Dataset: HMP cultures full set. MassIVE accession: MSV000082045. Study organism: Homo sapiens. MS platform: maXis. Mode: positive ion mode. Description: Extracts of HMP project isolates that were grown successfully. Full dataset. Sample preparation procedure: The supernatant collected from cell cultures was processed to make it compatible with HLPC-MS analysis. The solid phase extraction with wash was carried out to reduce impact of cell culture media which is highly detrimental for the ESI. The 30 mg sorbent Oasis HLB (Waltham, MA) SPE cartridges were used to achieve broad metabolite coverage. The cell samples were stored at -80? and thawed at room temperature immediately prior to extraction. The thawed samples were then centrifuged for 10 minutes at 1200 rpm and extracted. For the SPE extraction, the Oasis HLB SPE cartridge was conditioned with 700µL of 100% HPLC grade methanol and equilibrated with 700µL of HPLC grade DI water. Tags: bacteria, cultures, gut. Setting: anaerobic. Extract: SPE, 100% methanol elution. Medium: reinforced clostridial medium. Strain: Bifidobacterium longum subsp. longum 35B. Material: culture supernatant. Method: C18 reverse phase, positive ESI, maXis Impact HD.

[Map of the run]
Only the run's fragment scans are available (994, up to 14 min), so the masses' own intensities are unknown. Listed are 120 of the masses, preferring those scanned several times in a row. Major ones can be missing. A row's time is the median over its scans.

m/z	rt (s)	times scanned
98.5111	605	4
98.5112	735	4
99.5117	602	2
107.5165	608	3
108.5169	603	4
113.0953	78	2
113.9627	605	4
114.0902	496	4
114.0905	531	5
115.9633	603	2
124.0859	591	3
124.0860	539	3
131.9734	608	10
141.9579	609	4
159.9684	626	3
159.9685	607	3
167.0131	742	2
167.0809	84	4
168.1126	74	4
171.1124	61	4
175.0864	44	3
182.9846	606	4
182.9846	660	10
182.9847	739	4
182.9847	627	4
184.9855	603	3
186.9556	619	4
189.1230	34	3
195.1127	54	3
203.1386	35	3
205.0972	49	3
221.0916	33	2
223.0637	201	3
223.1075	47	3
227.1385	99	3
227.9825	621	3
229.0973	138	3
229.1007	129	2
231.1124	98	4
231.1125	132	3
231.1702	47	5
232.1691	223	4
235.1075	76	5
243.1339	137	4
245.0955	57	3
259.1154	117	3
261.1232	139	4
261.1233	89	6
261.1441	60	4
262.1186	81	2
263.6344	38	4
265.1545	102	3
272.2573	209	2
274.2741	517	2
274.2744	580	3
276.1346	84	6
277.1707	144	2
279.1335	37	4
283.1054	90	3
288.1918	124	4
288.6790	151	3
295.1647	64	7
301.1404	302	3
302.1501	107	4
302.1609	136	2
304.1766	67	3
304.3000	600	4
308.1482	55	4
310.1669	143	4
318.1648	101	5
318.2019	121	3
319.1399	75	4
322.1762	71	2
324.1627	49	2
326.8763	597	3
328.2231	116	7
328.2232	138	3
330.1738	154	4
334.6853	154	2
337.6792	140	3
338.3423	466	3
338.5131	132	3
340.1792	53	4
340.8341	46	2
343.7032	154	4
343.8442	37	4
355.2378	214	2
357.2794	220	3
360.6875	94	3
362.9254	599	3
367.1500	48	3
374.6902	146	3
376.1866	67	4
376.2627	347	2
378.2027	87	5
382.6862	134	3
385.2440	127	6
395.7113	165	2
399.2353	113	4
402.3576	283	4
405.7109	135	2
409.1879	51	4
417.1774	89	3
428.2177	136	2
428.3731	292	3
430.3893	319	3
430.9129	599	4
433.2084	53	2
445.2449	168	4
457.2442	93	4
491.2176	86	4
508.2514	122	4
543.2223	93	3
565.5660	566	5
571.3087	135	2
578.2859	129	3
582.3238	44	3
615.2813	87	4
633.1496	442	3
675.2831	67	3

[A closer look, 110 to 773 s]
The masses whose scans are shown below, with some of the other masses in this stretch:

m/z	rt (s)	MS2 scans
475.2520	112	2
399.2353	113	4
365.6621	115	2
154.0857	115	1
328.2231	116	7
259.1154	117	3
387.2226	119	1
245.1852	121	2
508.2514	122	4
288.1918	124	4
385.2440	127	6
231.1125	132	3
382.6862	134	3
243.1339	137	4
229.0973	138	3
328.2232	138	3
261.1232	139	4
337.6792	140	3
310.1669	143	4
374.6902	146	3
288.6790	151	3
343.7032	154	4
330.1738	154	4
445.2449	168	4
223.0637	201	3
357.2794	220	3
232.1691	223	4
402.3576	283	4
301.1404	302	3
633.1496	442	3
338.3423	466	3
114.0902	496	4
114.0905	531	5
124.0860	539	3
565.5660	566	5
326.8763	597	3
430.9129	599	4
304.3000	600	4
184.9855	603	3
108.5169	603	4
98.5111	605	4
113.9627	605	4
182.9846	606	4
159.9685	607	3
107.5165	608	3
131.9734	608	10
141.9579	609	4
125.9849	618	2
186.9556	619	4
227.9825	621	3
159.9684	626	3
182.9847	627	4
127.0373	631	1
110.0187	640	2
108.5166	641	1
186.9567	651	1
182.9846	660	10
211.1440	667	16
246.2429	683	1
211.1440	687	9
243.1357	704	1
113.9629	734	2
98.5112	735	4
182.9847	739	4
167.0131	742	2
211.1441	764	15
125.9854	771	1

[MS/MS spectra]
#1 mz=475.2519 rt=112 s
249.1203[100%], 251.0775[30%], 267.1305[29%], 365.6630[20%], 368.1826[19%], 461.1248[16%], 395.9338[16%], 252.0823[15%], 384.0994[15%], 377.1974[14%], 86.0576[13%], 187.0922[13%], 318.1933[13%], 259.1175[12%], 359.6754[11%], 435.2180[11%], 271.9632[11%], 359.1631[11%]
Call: The ion is C22H36N4NaO6+. This scan alone may not settle the call.
Annotated peaks:
187.0922 = C7H16NaO4+
249.1203 = C11H18N2NaO3+
435.2180 = C19H32N4NaO6+

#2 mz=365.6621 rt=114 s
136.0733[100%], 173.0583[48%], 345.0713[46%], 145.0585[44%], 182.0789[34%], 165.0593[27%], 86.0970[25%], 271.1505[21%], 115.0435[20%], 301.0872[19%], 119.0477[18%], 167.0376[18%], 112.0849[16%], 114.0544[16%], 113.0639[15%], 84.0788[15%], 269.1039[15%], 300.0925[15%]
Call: By mass alone: 114.0544 C5H8NO2+, 86.0970 C5H12N+. Often a marker: 86.0970 (leucine or isoleucine immonium); isomers are possible.

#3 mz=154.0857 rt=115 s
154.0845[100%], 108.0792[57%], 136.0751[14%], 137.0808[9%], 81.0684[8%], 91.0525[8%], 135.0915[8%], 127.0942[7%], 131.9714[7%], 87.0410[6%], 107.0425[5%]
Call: Likely formula C8H11NO2 ([M+H]+, ion C8H12NO2+).
Annotated peaks:
81.0684 = C6H9+
108.0792 = C7H10N+
136.0751 = C8H10NO+
154.0845 = C8H12NO2+ precursor

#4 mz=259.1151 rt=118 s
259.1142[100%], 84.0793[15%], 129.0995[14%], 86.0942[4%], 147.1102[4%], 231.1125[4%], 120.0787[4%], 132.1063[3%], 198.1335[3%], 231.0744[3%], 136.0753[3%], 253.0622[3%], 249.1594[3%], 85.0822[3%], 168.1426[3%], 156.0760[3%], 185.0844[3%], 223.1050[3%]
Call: By mass alone: 84.0793 C5H10N+. Often a marker: 84.0793 (lysine or pipecolate immonium); isomers are possible.

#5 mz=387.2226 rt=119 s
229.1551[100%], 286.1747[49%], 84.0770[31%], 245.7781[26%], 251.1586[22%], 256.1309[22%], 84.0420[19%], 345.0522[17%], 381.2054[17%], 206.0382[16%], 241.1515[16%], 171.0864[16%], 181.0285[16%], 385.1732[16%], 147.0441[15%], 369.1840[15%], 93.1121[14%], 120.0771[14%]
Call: Best ion formula, uncertain: C17H31N4O6+. This scan alone may not settle the call.
Annotated peaks:
120.0771 = C3H10N3O2+
147.0441 = C9H7O2+
171.0864 = C6H11N4O2+
206.0382 = C5H8N3O6+
229.1551 = C11H21N2O3+
251.1586 = C10H23N2O5+
256.1309 = C16H18NO2+
286.1747 = C13H24N3O4+

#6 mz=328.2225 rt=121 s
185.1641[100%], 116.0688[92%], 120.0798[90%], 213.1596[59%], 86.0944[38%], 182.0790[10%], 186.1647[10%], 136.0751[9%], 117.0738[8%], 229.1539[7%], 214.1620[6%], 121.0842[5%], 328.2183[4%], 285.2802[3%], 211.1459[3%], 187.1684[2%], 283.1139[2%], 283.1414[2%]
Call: Likely formula C16H29N3O4 ([M+H]+, ion C16H30N3O4+). Likely class: Carboxylic acids and derivatives.
Possible structures for C16H29N3O4 [M+H]+ (probability):
Val-Leu-Pro, CC(C)CC(NC(=O)C(N)C(C)C)C(=O)N1CCCC1C(=O)O: 29%
Val-Ile-Pro, CCC(C)C(NC(=O)C(N)C(C)C)C(=O)N1CCCC1C(=O)O: 14%
Ile-Val-Pro, CCC(C)C(N)C(=O)NC(C(=O)N1CCCC1C(=O)O)C(C)C: 6%
Leu-Val-Pro, CC(C)CC(N)C(=O)NC(C(=O)N1CCCC1C(=O)O)C(C)C: 5%
something else: 46%
Annotated peaks:
120.0798 = C8H10N+
136.0751 = C8H10NO+
182.0790 = C9H12NO3+
185.1641 = C10H21N2O+
213.1596 = C11H21N2O2+
229.1539 = C11H21N2O3+
328.2183 = C16H30N3O4+ precursor

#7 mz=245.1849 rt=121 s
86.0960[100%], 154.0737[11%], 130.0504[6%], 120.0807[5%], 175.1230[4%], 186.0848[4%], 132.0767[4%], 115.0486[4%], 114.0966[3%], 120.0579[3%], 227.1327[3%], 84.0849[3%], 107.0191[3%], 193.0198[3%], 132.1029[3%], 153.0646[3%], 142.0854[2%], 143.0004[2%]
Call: Likely formula C12H24N2O3 ([M+H]+, ion C12H25N2O3+). Likely class: Carboxylic acids and derivatives. This scan alone may not settle the call.
Annotated peaks:
86.0960 = C5H12N+
120.0807 = C8H10N+
130.0504 = C5H8NO3+
175.1230 = C11H15N2+

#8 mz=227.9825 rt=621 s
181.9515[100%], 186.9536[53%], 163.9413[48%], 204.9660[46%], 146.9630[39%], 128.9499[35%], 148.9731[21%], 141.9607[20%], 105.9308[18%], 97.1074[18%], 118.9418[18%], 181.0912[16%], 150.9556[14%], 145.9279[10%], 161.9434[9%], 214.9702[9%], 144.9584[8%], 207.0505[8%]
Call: Likely inorganic or metal-containing ion. This scan alone may not settle the call.

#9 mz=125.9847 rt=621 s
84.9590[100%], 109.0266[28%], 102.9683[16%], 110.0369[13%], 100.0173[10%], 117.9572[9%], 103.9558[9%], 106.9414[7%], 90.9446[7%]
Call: Likely inorganic or metal-containing ion.

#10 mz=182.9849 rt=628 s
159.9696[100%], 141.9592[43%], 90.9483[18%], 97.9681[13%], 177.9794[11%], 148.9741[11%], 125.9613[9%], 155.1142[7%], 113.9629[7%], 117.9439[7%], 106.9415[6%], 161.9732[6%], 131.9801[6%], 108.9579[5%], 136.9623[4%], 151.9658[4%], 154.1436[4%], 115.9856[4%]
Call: Likely inorganic or metal-containing ion.

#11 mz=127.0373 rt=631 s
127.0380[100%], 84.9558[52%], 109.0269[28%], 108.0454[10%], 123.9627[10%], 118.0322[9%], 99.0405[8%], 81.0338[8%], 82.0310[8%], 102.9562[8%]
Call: Best ion formula, uncertain: C6H7O3+.

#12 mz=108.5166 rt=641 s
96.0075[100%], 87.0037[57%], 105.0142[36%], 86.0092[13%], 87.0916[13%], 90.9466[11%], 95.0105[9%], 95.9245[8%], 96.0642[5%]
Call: No confident match or formula.

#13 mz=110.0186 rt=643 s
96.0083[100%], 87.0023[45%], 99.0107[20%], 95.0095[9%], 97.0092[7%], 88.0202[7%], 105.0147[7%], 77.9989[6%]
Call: Likely inorganic or metal-containing ion. This scan alone may not settle the call.

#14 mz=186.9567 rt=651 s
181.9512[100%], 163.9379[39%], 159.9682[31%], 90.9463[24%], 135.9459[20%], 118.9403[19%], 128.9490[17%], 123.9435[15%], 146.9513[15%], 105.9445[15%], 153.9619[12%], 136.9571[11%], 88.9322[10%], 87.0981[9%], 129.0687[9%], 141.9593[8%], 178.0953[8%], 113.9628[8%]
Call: Likely inorganic or metal-containing ion. This scan alone may not settle the call.

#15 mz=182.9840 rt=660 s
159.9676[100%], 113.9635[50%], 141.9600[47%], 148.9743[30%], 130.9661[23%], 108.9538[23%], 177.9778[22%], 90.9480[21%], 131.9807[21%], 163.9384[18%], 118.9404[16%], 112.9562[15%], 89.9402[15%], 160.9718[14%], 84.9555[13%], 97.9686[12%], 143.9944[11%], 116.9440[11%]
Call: Likely inorganic or metal-containing ion. This scan alone may not settle the call.

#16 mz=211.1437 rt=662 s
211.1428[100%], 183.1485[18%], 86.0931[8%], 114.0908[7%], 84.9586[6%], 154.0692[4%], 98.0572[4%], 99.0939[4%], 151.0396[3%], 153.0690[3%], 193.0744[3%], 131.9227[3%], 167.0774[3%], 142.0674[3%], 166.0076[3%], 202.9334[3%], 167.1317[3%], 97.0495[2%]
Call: Tentatively Cyclo(proline-leucine), CC(C)CC1NC(=O)C2CCCN2C1=O or a related isomer (C11H18N2O2, [M+H]+).

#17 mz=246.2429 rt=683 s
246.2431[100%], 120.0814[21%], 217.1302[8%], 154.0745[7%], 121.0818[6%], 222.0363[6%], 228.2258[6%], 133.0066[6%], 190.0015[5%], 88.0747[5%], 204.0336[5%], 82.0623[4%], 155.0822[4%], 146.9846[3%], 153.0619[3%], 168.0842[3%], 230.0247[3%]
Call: Best ion formula, uncertain: C14H32NO2+.

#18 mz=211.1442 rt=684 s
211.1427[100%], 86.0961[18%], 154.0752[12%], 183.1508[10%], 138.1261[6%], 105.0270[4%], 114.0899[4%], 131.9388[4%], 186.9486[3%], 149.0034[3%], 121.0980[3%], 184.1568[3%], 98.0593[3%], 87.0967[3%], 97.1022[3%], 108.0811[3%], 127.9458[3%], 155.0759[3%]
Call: Tentatively Cyclo(proline-leucine), CC(C)CC1NC(=O)C2CCCN2C1=O or a related isomer (C11H18N2O2, [M+H]+).

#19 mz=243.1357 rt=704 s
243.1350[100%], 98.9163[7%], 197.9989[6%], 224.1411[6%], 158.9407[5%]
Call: Best ion formula, uncertain: C14H20NaO2+.

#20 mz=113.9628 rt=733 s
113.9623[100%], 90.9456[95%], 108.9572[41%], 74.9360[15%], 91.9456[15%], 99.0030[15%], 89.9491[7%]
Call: Likely inorganic or metal-containing ion.

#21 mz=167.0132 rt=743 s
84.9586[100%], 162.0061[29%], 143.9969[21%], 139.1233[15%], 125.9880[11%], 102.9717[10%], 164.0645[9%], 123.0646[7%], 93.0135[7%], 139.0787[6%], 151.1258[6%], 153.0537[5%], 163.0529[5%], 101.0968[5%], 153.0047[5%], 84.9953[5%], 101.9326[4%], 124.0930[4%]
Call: Likely manganese adduct ion: MnC6H10NO+.

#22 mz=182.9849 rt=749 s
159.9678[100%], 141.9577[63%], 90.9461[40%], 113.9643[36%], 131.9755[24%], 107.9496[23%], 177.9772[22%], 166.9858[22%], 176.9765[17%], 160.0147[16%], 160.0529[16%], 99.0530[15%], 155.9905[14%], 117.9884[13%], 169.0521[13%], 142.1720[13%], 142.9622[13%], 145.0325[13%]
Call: Likely inorganic or metal-containing ion. This scan alone may not settle the call.

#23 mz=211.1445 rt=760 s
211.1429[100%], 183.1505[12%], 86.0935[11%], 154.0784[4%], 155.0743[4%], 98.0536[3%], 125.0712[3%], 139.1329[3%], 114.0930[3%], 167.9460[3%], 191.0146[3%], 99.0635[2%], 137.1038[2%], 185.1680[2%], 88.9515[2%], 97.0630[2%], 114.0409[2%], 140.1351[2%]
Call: Likely formula C11H18N2O2 ([M+H]+, ion C11H19N2O2+).

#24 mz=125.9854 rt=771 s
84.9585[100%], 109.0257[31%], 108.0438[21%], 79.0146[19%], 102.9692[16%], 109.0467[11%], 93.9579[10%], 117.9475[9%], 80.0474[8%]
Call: Likely calcium adduct ion: CaC3H4NO2+.

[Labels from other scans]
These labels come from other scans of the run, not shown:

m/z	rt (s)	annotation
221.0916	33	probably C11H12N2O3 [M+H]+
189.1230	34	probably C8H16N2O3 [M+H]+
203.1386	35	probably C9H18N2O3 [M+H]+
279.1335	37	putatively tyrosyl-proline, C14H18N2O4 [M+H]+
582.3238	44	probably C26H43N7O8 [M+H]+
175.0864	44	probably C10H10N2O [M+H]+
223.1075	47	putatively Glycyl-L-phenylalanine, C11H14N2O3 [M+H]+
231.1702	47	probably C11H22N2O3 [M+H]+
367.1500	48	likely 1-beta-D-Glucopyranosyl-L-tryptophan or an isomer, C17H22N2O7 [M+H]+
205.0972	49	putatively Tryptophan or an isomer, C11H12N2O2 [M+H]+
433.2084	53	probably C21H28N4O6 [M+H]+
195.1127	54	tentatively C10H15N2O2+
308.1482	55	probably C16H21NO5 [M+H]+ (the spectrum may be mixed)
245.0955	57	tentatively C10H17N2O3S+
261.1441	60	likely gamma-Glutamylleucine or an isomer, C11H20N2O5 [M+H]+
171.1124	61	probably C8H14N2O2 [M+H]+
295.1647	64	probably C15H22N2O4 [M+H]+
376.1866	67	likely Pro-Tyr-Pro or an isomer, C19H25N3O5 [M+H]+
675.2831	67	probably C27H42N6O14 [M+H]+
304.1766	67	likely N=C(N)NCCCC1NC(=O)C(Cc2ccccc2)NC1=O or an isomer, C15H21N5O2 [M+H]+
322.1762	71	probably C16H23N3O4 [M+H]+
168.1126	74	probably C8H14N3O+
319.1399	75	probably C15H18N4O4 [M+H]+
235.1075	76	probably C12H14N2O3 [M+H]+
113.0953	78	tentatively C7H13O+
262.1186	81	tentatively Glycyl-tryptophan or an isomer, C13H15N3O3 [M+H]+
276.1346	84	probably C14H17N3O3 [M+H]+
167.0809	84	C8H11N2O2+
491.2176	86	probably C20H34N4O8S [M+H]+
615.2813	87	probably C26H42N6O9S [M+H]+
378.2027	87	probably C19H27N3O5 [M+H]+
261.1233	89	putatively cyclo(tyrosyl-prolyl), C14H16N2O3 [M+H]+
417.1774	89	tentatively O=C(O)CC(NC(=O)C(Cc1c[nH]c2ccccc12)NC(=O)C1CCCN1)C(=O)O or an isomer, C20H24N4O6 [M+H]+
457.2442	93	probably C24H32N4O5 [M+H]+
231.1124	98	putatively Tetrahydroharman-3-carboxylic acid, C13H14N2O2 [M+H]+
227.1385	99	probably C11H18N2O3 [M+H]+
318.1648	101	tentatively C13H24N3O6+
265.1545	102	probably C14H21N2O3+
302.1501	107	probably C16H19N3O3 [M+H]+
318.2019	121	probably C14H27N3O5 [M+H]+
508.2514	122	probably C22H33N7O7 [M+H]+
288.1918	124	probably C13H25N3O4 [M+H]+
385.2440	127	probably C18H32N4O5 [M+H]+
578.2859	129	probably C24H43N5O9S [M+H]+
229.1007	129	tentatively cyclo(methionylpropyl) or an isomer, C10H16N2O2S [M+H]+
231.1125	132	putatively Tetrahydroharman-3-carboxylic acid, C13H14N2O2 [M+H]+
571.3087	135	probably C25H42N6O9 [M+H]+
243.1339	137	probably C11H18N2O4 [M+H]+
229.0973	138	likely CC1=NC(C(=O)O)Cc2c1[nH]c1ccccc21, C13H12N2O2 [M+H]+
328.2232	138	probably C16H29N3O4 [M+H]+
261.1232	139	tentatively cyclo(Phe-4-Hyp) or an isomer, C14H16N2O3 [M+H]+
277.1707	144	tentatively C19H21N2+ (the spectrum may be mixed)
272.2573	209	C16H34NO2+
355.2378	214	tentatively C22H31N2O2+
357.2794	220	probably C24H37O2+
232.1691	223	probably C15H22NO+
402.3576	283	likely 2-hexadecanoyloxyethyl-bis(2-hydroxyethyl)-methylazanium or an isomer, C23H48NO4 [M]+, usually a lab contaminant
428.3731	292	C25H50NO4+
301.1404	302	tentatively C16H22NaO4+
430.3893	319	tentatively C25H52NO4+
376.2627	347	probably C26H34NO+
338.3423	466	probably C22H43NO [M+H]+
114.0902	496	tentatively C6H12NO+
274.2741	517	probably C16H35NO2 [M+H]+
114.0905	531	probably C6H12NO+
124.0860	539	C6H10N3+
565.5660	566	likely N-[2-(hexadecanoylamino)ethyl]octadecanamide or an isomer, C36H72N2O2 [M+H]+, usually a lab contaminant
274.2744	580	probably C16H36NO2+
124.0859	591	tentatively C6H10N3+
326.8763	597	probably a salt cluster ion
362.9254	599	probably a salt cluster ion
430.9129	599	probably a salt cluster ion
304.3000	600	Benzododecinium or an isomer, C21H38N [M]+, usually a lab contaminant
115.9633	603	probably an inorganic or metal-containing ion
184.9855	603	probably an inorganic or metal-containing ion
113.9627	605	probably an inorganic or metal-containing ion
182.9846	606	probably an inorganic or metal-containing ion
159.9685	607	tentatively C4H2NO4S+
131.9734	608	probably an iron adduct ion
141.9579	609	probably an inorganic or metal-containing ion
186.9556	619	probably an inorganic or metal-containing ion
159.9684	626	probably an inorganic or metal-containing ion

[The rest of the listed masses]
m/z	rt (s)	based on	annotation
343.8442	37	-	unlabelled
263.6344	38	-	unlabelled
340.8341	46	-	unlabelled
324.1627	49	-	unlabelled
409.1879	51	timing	probably [2M+H]+ of the molecule that gives 205.0972 (putatively Tryptophan or an isomer)
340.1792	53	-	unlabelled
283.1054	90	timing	probably [M+Na]+ of the molecule that gives 261.1233 (putatively cyclo(tyrosyl-prolyl))
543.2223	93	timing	probably [2M+Na]+ of the molecule that gives 261.1233 (putatively cyclo(tyrosyl-prolyl))
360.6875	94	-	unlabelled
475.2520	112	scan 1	probably C22H36N4NaO6+
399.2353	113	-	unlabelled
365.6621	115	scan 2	unlabelled
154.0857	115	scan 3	probably C8H11NO2 [M+H]+
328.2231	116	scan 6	probably C16H29N3O4 [M+H]+
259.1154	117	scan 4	unlabelled
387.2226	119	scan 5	tentatively C17H31N4O6+
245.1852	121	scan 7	probably C12H24N2O3 [M+H]+
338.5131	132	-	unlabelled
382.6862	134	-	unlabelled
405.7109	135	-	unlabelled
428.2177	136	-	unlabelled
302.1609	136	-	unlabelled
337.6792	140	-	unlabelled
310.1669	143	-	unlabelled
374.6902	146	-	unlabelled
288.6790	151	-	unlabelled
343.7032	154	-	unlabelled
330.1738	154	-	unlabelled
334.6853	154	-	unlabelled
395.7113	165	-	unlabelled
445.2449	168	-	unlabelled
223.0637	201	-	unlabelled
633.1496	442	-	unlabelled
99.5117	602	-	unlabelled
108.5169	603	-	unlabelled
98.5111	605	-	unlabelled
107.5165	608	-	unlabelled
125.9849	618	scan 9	probably an inorganic or metal-containing ion
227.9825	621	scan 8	probably an inorganic or metal-containing ion
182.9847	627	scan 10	probably an inorganic or metal-containing ion
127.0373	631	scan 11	tentatively C6H7O3+
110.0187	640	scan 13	probably an inorganic or metal-containing ion
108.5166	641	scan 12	unlabelled
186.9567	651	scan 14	probably an inorganic or metal-containing ion
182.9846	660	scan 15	probably an inorganic or metal-containing ion
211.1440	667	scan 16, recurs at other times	tentatively Cyclo(proline-leucine) or an isomer, C11H18N2O2 [M+H]+ (perhaps background, or a peak's tail)
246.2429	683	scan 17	tentatively C14H32NO2+
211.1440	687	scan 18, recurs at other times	tentatively Cyclo(proline-leucine) or an isomer, C11H18N2O2 [M+H]+ (perhaps background, or a peak's tail)
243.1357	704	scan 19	tentatively C14H20NaO2+
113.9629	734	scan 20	probably an inorganic or metal-containing ion
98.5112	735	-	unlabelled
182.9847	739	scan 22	probably an inorganic or metal-containing ion
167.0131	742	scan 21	probably a manganese adduct ion
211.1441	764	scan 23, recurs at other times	probably C11H18N2O2 [M+H]+ (perhaps background, or a peak's tail)
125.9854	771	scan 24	probably a calcium adduct ion

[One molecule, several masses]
- At 49 s, 2 masses probably come from one molecule, putatively Tryptophan or an isomer (C11H12N2O2): 205.0972 [M+H]+ and 409.1879 [2M+H]+.
- At 89 s, 3 masses probably come from one molecule, putatively cyclo(tyrosyl-prolyl) (C14H16N2O3): 261.1233 [M+H]+, 283.1054 [M+Na]+ and 543.2223 [2M+Na]+.